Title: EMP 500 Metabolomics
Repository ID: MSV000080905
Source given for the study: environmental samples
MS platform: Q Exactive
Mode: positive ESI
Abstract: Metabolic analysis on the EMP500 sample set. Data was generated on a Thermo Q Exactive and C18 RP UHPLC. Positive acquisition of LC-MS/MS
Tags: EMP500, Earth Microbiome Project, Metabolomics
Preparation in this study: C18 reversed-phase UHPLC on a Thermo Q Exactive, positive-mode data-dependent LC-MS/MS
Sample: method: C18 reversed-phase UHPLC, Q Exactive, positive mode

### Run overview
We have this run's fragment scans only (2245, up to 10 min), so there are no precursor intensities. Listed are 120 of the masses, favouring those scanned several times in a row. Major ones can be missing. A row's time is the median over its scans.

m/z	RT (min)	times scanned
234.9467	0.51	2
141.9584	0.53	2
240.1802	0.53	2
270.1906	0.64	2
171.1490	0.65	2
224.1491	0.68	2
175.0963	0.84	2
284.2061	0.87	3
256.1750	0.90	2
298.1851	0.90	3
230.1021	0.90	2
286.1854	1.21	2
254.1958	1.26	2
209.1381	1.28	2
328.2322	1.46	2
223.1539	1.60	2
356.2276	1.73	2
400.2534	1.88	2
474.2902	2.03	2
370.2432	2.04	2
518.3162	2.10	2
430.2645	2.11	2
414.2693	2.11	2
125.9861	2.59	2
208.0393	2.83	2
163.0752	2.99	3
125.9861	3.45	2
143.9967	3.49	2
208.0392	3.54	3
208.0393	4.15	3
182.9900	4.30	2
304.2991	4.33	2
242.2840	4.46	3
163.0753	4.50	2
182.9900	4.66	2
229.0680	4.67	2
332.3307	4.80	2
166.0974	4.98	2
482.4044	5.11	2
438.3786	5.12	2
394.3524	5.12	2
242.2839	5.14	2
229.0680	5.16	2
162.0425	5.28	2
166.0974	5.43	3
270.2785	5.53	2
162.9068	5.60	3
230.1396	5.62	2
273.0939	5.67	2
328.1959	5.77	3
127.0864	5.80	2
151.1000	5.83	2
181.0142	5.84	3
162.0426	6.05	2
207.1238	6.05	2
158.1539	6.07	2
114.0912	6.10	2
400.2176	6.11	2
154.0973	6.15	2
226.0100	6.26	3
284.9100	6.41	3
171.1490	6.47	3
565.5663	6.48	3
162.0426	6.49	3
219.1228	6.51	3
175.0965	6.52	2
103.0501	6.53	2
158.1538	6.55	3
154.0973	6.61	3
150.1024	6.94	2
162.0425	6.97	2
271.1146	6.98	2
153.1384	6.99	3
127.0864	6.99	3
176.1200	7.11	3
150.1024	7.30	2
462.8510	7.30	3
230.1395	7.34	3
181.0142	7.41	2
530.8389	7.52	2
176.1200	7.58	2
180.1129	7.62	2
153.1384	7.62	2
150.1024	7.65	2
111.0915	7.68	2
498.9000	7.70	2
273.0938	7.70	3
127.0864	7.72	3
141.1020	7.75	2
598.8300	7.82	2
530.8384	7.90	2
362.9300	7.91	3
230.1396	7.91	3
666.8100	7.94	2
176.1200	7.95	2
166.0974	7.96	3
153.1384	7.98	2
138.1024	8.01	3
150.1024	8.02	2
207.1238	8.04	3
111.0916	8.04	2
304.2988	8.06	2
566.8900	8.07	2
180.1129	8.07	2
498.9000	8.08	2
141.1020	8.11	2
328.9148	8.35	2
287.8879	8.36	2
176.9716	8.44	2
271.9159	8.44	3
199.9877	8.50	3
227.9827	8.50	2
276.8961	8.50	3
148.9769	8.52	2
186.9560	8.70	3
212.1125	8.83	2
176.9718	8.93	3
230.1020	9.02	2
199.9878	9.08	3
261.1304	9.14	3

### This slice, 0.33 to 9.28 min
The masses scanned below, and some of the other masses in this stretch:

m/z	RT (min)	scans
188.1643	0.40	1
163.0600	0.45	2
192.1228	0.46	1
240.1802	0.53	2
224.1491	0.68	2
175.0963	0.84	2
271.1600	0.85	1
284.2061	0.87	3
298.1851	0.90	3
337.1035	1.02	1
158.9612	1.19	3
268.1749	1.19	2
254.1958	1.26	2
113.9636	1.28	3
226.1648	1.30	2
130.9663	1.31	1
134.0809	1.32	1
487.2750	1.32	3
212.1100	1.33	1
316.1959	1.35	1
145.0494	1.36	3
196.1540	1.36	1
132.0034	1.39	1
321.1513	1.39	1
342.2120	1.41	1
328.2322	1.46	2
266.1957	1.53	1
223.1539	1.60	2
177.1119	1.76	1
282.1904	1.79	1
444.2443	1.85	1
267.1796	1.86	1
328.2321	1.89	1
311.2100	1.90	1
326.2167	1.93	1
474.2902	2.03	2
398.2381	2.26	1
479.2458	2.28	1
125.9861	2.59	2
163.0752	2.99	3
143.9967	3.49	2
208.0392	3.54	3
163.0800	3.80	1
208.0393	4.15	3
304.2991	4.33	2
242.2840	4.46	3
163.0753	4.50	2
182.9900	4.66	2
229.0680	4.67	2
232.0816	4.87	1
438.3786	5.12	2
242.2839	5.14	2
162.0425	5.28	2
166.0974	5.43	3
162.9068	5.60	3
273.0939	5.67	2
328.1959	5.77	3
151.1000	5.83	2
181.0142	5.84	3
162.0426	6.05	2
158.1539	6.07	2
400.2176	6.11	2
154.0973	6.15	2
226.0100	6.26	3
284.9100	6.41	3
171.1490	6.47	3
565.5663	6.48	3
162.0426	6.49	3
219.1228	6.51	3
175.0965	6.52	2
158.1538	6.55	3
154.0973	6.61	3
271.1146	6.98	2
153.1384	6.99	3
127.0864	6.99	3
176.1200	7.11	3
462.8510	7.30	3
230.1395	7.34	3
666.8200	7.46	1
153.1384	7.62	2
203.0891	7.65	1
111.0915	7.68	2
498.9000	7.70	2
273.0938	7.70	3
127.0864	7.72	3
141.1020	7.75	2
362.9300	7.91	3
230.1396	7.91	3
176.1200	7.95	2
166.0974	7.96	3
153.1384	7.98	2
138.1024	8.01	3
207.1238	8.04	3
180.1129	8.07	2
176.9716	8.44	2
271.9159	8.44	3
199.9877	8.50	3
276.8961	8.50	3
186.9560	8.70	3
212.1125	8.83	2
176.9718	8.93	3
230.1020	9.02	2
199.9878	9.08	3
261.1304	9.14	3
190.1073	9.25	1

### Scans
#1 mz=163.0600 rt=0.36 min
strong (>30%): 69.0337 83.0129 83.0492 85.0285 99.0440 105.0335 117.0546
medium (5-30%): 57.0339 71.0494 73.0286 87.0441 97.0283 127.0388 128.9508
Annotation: The ion is C6H11O5+.
Assigned peaks:
- 127.0388: C6H7O3+ (2 H2O lost)
- 117.0546: C5H9O3+ (CH2O2 lost)
- 99.0440: C5H7O2+ (CH2O2 + H2O lost)
- 97.0283: C5H5O2+
- 87.0441: C4H7O2+ (C2H4O3 lost)
- 85.0285: C4H5O2+ (C2H6O3 lost)
- 83.0492: C5H7O+ (CH4O4 lost)
- 83.0129: C4H3O2+
- 73.0286: C3H5O2+ (C3H6O3 lost)
- 71.0494: C4H7O+ (C2H4O4 lost)
- 69.0337: C4H5O+ (C2H6O4 lost)
- 57.0339: C3H5O+

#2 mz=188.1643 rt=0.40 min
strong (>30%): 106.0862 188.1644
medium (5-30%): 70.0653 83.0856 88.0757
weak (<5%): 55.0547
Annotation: Likely formula C10H21NO2 ([M+H]+, ion C10H22NO2+). Class: Organonitrogen compounds.
Ranked candidates for C10H21NO2 [M+H]+:
- 0.39 Cyclohexyldiethanolamine, OCCN(CCO)C1CCCCC1
- 0.61 none of these
Assigned peaks:
- 188.1644: C10H22NO2+ precursor
- 106.0862: C4H12NO2+ (C6H10 lost)
- 88.0757: C4H10NO+
- 83.0856: C6H11+
- 70.0653: C4H8N+
- 55.0547: C4H7+

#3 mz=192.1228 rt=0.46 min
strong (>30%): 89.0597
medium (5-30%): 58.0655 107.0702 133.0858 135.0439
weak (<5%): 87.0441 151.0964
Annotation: The ion is C8H18NO4+.
Assigned peaks:
- 107.0702: C4H11O3+ (C4H7NO lost)
- 89.0597: C4H9O2+
- 58.0655: C3H8N+

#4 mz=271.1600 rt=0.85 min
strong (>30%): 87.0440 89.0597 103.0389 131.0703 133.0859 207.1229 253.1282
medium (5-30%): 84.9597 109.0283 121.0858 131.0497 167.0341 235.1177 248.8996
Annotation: No confident match or formula.

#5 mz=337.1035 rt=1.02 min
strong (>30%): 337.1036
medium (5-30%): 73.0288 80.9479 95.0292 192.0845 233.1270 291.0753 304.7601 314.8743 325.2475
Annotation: The ion is C18H18NaO5+. This ion alone may not settle the call.

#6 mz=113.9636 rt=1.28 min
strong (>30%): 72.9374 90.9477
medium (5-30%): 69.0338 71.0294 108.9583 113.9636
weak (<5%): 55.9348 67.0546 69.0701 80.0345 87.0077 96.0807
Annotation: Probably not a sample metabolite as such: iron adduct ion, FeC2H4NO+.

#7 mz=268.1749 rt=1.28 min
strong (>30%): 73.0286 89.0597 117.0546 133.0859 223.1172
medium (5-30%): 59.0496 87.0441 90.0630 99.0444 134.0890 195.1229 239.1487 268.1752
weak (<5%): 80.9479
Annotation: Likely formula C11H22O6 ([M+NH4]+, ion C11H26NO6+).
Ranked candidates for C11H22O6 [M+NH4]+:
- 0.05 methyl 2-[2-[2-(2-ethoxyethoxy)ethoxy]ethoxy]acetate, CCOCCOCCOCCOCC(=O)OC
- 0.04 ethyl 3-[2-[2-(2-hydroxyethoxy)ethoxy]ethoxy]propanoate, CCOC(=O)CCOCCOCCOCCO
- 0.03 1,3,6,9,12,15-hexaoxacycloheptadecane, C1COCCOCCOCOCCOCCO1
- 0.88 none of these
Assigned peaks:
- 268.1752: C11H26NO6+ precursor
- 239.1487: C10H23O6+ (CH3N lost)
- 223.1172: C9H19O6+ (C2H7N lost)
- 195.1229: C8H19O5+ (C3H7NO lost)
- 117.0546: C5H9O3+
- 99.0444: C5H7O2+
- 89.0597: C4H9O2+
- 87.0441: C4H7O2+
- 73.0286: C3H5O2+
- 59.0496: C3H7O+

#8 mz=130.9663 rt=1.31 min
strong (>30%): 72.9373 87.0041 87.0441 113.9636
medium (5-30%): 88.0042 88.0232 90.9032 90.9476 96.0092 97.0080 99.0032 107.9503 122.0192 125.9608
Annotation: Probably not a sample metabolite as such: iron adduct ion, FeC2H5NO2+.

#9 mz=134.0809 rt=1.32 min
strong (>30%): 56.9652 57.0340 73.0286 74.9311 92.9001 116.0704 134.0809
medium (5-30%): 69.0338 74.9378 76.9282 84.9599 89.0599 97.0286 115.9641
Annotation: The ion is C5H12NO3+.

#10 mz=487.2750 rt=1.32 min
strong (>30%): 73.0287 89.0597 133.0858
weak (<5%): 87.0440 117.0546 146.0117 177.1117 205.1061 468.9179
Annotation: Best ion formula, uncertain: C21H43O12+.
Ranked candidates for C21H42O12 [M+H]+:
- 0.14 O=COCCOCCOCCOCCOCCOCCOCCOCCOCCOCCO (in silico)
- 0.86 none of these
Assigned peaks:
- 89.0597: C4H9O2+
- 73.0287: C3H5O2+

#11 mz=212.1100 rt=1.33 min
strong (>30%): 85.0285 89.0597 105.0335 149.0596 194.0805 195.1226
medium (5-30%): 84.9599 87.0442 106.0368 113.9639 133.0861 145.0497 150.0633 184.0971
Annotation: Not annotated.

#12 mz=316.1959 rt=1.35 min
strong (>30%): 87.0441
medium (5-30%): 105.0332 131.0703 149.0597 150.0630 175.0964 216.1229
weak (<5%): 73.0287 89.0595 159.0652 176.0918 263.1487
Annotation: Best ion formula, uncertain: C12H30NO8+. This ion alone may not settle the call.
Assigned peaks:
- 216.1229: C10H18NO4+
- 149.0597: C9H9O2+
- 131.0703: C6H11O3+
- 105.0332: C7H5O+
- 87.0441: C4H7O2+

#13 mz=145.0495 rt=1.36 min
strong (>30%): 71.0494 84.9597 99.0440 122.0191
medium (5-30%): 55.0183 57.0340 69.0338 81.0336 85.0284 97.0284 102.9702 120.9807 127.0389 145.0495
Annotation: Best ion formula, uncertain: C6H9O4+.
Assigned peaks:
- 145.0495: C6H9O4+ precursor
- 127.0389: C6H7O3+ (H2O lost)
- 99.0440: C5H7O2+ (CH2O2 lost)
- 97.0284: C5H5O2+ (CH4O2 lost)
- 85.0284: C4H5O2+ (C2H4O2 lost)
- 81.0336: C5H5O+ (CH2O2 + H2O lost)
- 71.0494: C4H7O+ (C2H2O3 lost)
- 69.0338: C4H5O+ (C2H4O3 lost)
- 57.0340: C3H5O+ (C3H4O3 lost)
- 55.0183: C3H3O+ (C3H6O3 lost)

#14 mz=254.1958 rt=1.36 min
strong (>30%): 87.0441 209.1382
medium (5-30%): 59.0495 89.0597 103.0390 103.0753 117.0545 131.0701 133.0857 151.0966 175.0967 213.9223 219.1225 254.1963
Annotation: Likely formula C11H24O5 ([M+NH4]+, ion C11H28NO5+).
Assigned peaks:
- 254.1963: C11H28NO5+ precursor
- 209.1382: C9H21O5+ (C2H7N lost)
- 151.0966: C6H15O4+
- 131.0701: C6H11O3+
- 117.0545: C5H9O3+
- 103.0753: C5H11O2+
- 103.0390: C4H7O3+
- 89.0597: C4H9O2+
- 87.0441: C4H7O2+
- 59.0495: C3H7O+

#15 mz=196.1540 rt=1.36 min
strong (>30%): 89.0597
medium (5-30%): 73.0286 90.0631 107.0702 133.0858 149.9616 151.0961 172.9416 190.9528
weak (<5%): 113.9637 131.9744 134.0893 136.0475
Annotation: [M+NH4]+ of C8H18O4; best candidate, uncertain: 2-[2-(2-Ethoxyethoxy)ethoxy]ethanol, CCOCCOCCOCCO. A better scan would help confirm this.
Ranked candidates for C8H18O4 [M+NH4]+:
- 0.70 2-[2-(2-Ethoxyethoxy)ethoxy]ethanol, CCOCCOCCOCCO
- 0.30 none of these
Assigned peaks:
- 151.0961: C6H15O4+ (C2H7N lost)
- 107.0702: C4H11O3+ (C4H11NO lost)
- 89.0597: C4H9O2+
- 73.0286: C3H5O2+

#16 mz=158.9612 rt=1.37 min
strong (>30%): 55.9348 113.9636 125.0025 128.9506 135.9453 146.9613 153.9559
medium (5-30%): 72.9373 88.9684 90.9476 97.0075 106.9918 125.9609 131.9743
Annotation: Likely inorganic or metal-containing ion.

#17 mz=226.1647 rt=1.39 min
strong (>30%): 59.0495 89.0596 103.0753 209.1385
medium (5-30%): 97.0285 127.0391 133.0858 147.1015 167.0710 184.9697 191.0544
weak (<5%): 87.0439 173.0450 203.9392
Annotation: Likely COCCOCCOCCOCCO (C9H20O5, [M+NH4]+). Class: Organooxygen compounds.
Ranked candidates for C9H20O5 [M+NH4]+:
- 0.76 COCCOCCOCCOCCO
- 0.24 none of these
Assigned peaks:
- 209.1385: C9H21O5+ (NH3 lost)
- 147.1015: C7H15O3+
- 103.0753: C5H11O2+
- 97.0285: C5H5O2+
- 89.0596: C4H9O2+
- 87.0439: C4H7O2+
- 59.0495: C3H7O+

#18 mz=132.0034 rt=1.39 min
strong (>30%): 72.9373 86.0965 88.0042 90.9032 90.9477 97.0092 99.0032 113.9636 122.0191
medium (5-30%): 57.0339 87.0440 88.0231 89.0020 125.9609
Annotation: Unknown.

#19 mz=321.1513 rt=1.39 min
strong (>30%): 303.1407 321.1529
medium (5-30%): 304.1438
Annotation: Best ion formula, uncertain: C12H26NaO8+.
Assigned peaks:
- 321.1529: C12H26NaO8+ precursor
- 303.1407: C12H24NaO7+ (H2O lost)

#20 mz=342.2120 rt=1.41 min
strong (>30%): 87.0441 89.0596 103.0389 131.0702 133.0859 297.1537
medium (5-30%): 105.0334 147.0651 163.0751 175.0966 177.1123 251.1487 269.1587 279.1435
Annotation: [M+NH4]+ of C14H28O8; a weak lead is CCOC(=O)COCCOCCOCCOCCOCCO or something close to it.
Ranked candidates for C14H28O8 [M+NH4]+:
- 0.42 CCOC(=O)COCCOCCOCCOCCOCCO
- 0.58 none of these
Assigned peaks:
- 297.1537: C12H25O8+ (C2H7N lost)
- 279.1435: C12H23O7+
- 269.1587: C11H25O7+ (C3H7NO lost)
- 251.1487: C11H23O6+ (C3H9NO2 lost)
- 177.1123: C8H17O4+
- 175.0966: C8H15O4+
- 163.0751: C10H11O2+
- 147.0651: C6H11O4+
- 131.0702: C6H11O3+
- 105.0334: C7H5O+
- 103.0389: C4H7O3+
- 89.0596: C4H9O2+
- 87.0441: C4H7O2+

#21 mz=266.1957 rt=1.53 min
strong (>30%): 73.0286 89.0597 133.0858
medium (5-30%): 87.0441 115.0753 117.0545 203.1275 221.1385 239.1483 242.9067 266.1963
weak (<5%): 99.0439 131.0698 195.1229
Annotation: The ion is C12H28NO5+.
Assigned peaks:
- 266.1963: C12H28NO5+ precursor
- 221.1385: C10H21O5+ (C2H7N lost)
- 203.1275: C10H19O4+
- 117.0545: C5H9O3+
- 115.0753: C6H11O2+
- 99.0439: C5H7O2+
- 89.0597: C4H9O2+
- 87.0441: C4H7O2+
- 73.0286: C3H5O2+

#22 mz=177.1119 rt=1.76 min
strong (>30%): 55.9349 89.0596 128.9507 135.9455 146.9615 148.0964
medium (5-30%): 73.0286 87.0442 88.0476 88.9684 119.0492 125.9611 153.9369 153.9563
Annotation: Likely inorganic or metal-containing ion.

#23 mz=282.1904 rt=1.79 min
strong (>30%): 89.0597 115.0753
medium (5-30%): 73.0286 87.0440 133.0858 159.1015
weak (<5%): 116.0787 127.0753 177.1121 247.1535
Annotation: Likely formula C12H24O6 ([M+NH4]+, ion C12H28NO6+).
Ranked candidates for C12H24O6 [M+NH4]+:
- 0.26 2-[2-[2-(2-hydroxyethoxy)ethoxy]ethoxy]ethyl butanoate, CCCC(=O)OCCOCCOCCOCCO
- 0.13 CC(=O)CCOCCOCCOCCOCCO
- 0.13 CC(C)C(=O)OCCOCCOCCOCCO
- 0.48 none of these
Assigned peaks:
- 247.1535: C12H23O5+ (H2O + NH3 lost)
- 115.0753: C6H11O2+
- 89.0597: C4H9O2+
- 87.0440: C4H7O2+
- 73.0286: C3H5O2+

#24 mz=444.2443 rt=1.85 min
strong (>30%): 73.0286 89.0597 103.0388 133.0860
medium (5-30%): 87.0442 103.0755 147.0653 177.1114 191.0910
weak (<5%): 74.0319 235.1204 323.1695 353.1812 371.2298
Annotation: Best ion formula, uncertain: C18H38NO11+.
Assigned peaks:
- 323.1695: C14H27O8+
- 191.0910: C8H15O5+
- 177.1114: C8H17O4+
- 147.0653: C6H11O4+
- 103.0755: C5H11O2+
- 103.0388: C4H7O3+
- 89.0597: C4H9O2+
- 87.0442: C4H7O2+
- 73.0286: C3H5O2+

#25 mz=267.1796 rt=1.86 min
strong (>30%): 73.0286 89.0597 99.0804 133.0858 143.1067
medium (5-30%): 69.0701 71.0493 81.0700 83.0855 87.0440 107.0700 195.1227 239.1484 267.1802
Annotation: Best ion formula, uncertain: C12H27O6+. This ion alone may not settle the call.
Assigned peaks:
- 267.1802: C12H27O6+ precursor
- 239.1484: C10H23O6+ (C2H4 lost)
- 195.1227: C8H19O5+ (C4H8O lost)
- 143.1067: C8H15O2+
- 107.0700: C4H11O3+
- 99.0804: C6H11O+
- 89.0597: C4H9O2+
- 87.0440: C4H7O2+
- 83.0855: C6H11+
- 81.0700: C6H9+
- 73.0286: C3H5O2+
- 71.0493: C4H7O+
- 69.0701: C5H9+

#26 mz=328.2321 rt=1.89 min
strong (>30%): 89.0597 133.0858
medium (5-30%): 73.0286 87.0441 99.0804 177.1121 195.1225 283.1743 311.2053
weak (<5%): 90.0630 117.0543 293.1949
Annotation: Likely formula C14H30O7 ([M+NH4]+, ion C14H34NO7+).
Assigned peaks:
- 311.2053: C14H31O7+ (NH3 lost)
- 283.1743: C12H27O7+ (C2H7N lost)
- 195.1225: C8H19O5+
- 177.1121: C8H17O4+
- 99.0804: C6H11O+
- 89.0597: C4H9O2+
- 87.0441: C4H7O2+
- 73.0286: C3H5O2+

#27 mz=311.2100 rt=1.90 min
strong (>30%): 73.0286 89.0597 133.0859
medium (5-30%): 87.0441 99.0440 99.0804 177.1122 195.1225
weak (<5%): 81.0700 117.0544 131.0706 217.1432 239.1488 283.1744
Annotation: Low-mass fragments fit 99.0804 C6H11O+, 99.0440 C5H7O2+, 89.0597 C4H9O2+, 87.0441 C4H7O2+, 73.0286 C3H5O2+. Often a marker: 89.0597 (polyethylene glycol unit); isomers are possible.

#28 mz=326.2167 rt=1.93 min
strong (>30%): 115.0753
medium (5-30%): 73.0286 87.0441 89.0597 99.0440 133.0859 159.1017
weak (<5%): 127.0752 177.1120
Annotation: Likely formula C14H28O7 ([M+NH4]+, ion C14H32NO7+).
Ranked candidates for C14H28O7 [M+NH4]+:
- 0.41 CC(=O)CCOCCOCCOCCOCCOCCO
- 0.26 C=COCCOCCOCCOCCOCCOCCO
- 0.03 CCCC(=O)OCCOCCOCCOCCOCCO
- 0.30 none of these
Assigned peaks:
- 159.1017: C8H15O3+
- 115.0753: C6H11O2+
- 99.0440: C5H7O2+
- 89.0597: C4H9O2+
- 87.0441: C4H7O2+
- 73.0286: C3H5O2+

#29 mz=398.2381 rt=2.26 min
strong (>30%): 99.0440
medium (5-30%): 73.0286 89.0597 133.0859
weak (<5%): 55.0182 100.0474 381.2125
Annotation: Best ion formula, uncertain: C17H36NO9+. This ion alone may not settle the call.
Assigned peaks:
- 99.0440: C5H7O2+
- 89.0597: C4H9O2+
- 73.0286: C3H5O2+

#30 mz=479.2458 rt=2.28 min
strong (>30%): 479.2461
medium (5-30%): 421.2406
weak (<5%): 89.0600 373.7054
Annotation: Likely formula C20H40O11 ([M+Na]+, ion C20H40NaO11+). This ion alone may not settle the call.
Assigned peaks:
- 479.2461: C20H40NaO11+ precursor
- 421.2406: C18H38NaO9+ (C2H2O2 lost)
- 89.0600: C4H9O2+

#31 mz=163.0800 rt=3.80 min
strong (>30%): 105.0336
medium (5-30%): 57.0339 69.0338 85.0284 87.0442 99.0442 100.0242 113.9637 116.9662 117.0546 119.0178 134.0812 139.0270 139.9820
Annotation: Low-mass fragments fit 87.0442 C4H7O2+, 57.0339 C3H5O+.

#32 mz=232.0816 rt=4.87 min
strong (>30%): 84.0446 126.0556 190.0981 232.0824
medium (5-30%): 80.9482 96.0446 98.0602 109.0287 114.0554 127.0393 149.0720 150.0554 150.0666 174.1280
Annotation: Low-mass fragments fit 127.0393 C6H7O3+, 126.0556 C6H8NO2+, 114.0554 C5H8NO2+, 109.0287 C6H5O2+, 98.0602 C5H8NO+, 96.0446 C5H6NO+, 84.0446 C4H6NO+. Often a marker: 84.0446 (glutamate or glutamine fragment); isomers are possible.

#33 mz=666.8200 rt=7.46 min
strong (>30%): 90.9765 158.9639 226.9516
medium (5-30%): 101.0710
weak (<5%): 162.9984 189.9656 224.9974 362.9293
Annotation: Likely inorganic or metal-containing ion.

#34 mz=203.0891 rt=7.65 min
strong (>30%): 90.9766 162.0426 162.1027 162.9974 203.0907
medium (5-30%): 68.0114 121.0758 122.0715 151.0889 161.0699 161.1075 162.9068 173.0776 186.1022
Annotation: Low-mass fragments fit 121.0758 C7H9N2+.

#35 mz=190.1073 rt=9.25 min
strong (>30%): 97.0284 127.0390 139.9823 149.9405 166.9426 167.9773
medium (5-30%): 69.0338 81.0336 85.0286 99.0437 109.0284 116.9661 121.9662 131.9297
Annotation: Best ion formula, uncertain: C8H16NO4+. The call may need more than this one scan. Some main peaks are unassigned, so the spectrum may be mixed.

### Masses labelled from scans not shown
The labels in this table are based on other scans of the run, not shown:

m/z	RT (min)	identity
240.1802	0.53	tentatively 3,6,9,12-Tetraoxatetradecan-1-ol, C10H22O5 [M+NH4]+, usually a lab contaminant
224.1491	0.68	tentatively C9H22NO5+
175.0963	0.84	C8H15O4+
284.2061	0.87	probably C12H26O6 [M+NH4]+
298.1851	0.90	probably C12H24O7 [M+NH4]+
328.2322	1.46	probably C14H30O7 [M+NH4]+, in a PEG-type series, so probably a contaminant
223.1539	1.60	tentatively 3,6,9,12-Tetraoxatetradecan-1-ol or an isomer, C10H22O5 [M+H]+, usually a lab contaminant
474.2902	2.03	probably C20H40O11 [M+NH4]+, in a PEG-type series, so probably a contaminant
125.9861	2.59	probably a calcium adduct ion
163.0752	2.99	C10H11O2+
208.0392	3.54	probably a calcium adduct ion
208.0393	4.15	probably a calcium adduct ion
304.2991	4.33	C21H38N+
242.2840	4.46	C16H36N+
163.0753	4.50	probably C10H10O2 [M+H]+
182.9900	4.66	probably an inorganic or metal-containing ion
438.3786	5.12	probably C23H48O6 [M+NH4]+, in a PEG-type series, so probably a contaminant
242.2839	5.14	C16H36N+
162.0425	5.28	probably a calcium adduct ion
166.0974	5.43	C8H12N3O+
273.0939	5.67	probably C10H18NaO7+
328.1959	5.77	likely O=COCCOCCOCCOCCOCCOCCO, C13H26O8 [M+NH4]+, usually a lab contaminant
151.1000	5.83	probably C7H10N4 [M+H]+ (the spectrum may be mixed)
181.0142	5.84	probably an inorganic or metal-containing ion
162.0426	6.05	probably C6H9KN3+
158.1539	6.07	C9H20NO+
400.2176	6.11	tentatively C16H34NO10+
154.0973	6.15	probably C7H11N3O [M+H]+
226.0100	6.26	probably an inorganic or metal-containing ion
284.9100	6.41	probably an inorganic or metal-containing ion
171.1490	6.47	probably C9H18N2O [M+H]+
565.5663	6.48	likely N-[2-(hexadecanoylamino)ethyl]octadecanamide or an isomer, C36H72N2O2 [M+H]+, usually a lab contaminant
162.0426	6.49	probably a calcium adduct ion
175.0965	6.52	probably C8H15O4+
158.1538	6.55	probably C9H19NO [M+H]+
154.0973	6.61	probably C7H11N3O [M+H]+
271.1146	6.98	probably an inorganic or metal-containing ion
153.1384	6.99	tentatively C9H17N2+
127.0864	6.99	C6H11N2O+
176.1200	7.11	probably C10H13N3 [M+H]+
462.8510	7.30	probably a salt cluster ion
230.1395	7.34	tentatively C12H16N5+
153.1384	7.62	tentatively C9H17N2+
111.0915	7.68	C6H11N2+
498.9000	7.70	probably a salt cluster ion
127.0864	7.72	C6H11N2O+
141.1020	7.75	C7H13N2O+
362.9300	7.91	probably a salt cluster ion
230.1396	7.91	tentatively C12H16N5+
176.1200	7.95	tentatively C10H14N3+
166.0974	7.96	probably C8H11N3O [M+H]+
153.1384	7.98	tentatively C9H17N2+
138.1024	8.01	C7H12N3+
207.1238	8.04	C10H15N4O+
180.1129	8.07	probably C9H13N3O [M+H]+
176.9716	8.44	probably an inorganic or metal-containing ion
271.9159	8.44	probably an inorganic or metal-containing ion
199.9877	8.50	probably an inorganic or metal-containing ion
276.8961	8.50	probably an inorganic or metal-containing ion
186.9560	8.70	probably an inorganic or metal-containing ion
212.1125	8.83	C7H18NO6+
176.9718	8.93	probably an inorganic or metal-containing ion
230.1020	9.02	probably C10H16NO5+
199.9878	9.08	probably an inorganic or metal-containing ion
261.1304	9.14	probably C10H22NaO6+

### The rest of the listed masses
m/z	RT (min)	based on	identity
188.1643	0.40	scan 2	probably C10H21NO2 [M+H]+
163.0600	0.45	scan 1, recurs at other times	C6H11O5+ (perhaps background, or a peak's tail)
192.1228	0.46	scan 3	C8H18NO4+
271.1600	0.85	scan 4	not assigned
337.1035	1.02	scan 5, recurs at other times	probably C18H18NaO5+ (perhaps background, or a peak's tail)
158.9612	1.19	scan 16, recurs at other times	probably an inorganic or metal-containing ion (perhaps background, or a peak's tail)
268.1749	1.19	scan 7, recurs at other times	probably C11H22O6 [M+NH4]+ (perhaps background, or a peak's tail)
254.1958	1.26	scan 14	probably C11H24O5 [M+NH4]+
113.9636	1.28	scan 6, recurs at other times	probably an iron adduct ion (perhaps background, or a peak's tail)
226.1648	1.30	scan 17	likely COCCOCCOCCOCCO, C9H20O5 [M+NH4]+, usually a lab contaminant
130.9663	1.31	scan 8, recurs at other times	probably an iron adduct ion (perhaps background, or a peak's tail)
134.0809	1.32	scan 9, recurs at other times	probably C5H12NO3+ (perhaps background, or a peak's tail)
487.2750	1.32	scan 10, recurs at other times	tentatively C21H43O12+ (perhaps background, or a peak's tail)
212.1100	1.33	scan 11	not assigned
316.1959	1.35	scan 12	tentatively C12H30NO8+
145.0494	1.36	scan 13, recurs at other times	tentatively C6H9O4+ (perhaps background, or a peak's tail)
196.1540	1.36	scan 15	tentatively 2-[2-(2-Ethoxyethoxy)ethoxy]ethanol, C8H18O4 [M+NH4]+, usually a lab contaminant
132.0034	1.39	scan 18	not assigned
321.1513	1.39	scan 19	tentatively C12H26NaO8+
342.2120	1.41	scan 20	tentatively CCOC(=O)COCCOCCOCCOCCOCCO or an isomer, C14H28O8 [M+NH4]+, usually a lab contaminant
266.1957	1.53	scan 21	C12H28NO5+
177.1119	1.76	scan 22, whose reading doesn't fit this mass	not assigned
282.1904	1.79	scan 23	probably C12H24O6 [M+NH4]+, in a PEG-type series, so probably a contaminant
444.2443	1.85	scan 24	tentatively C18H38NO11+
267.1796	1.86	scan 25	tentatively C12H27O6+
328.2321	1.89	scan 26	probably C14H30O7 [M+NH4]+, in a PEG-type series, so probably a contaminant
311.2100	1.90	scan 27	not assigned
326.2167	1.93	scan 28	probably C14H28O7 [M+NH4]+, in a PEG-type series, so probably a contaminant
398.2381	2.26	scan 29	tentatively C17H36NO9+
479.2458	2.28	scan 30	probably C20H40O11 [M+Na]+
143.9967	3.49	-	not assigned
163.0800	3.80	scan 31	not assigned
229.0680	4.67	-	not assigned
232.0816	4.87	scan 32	not assigned
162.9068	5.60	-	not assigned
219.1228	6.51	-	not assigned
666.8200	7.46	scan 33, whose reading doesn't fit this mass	not assigned
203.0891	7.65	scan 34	not assigned
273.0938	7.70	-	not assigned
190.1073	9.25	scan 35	tentatively C8H16NO4+ (the spectrum may be mixed)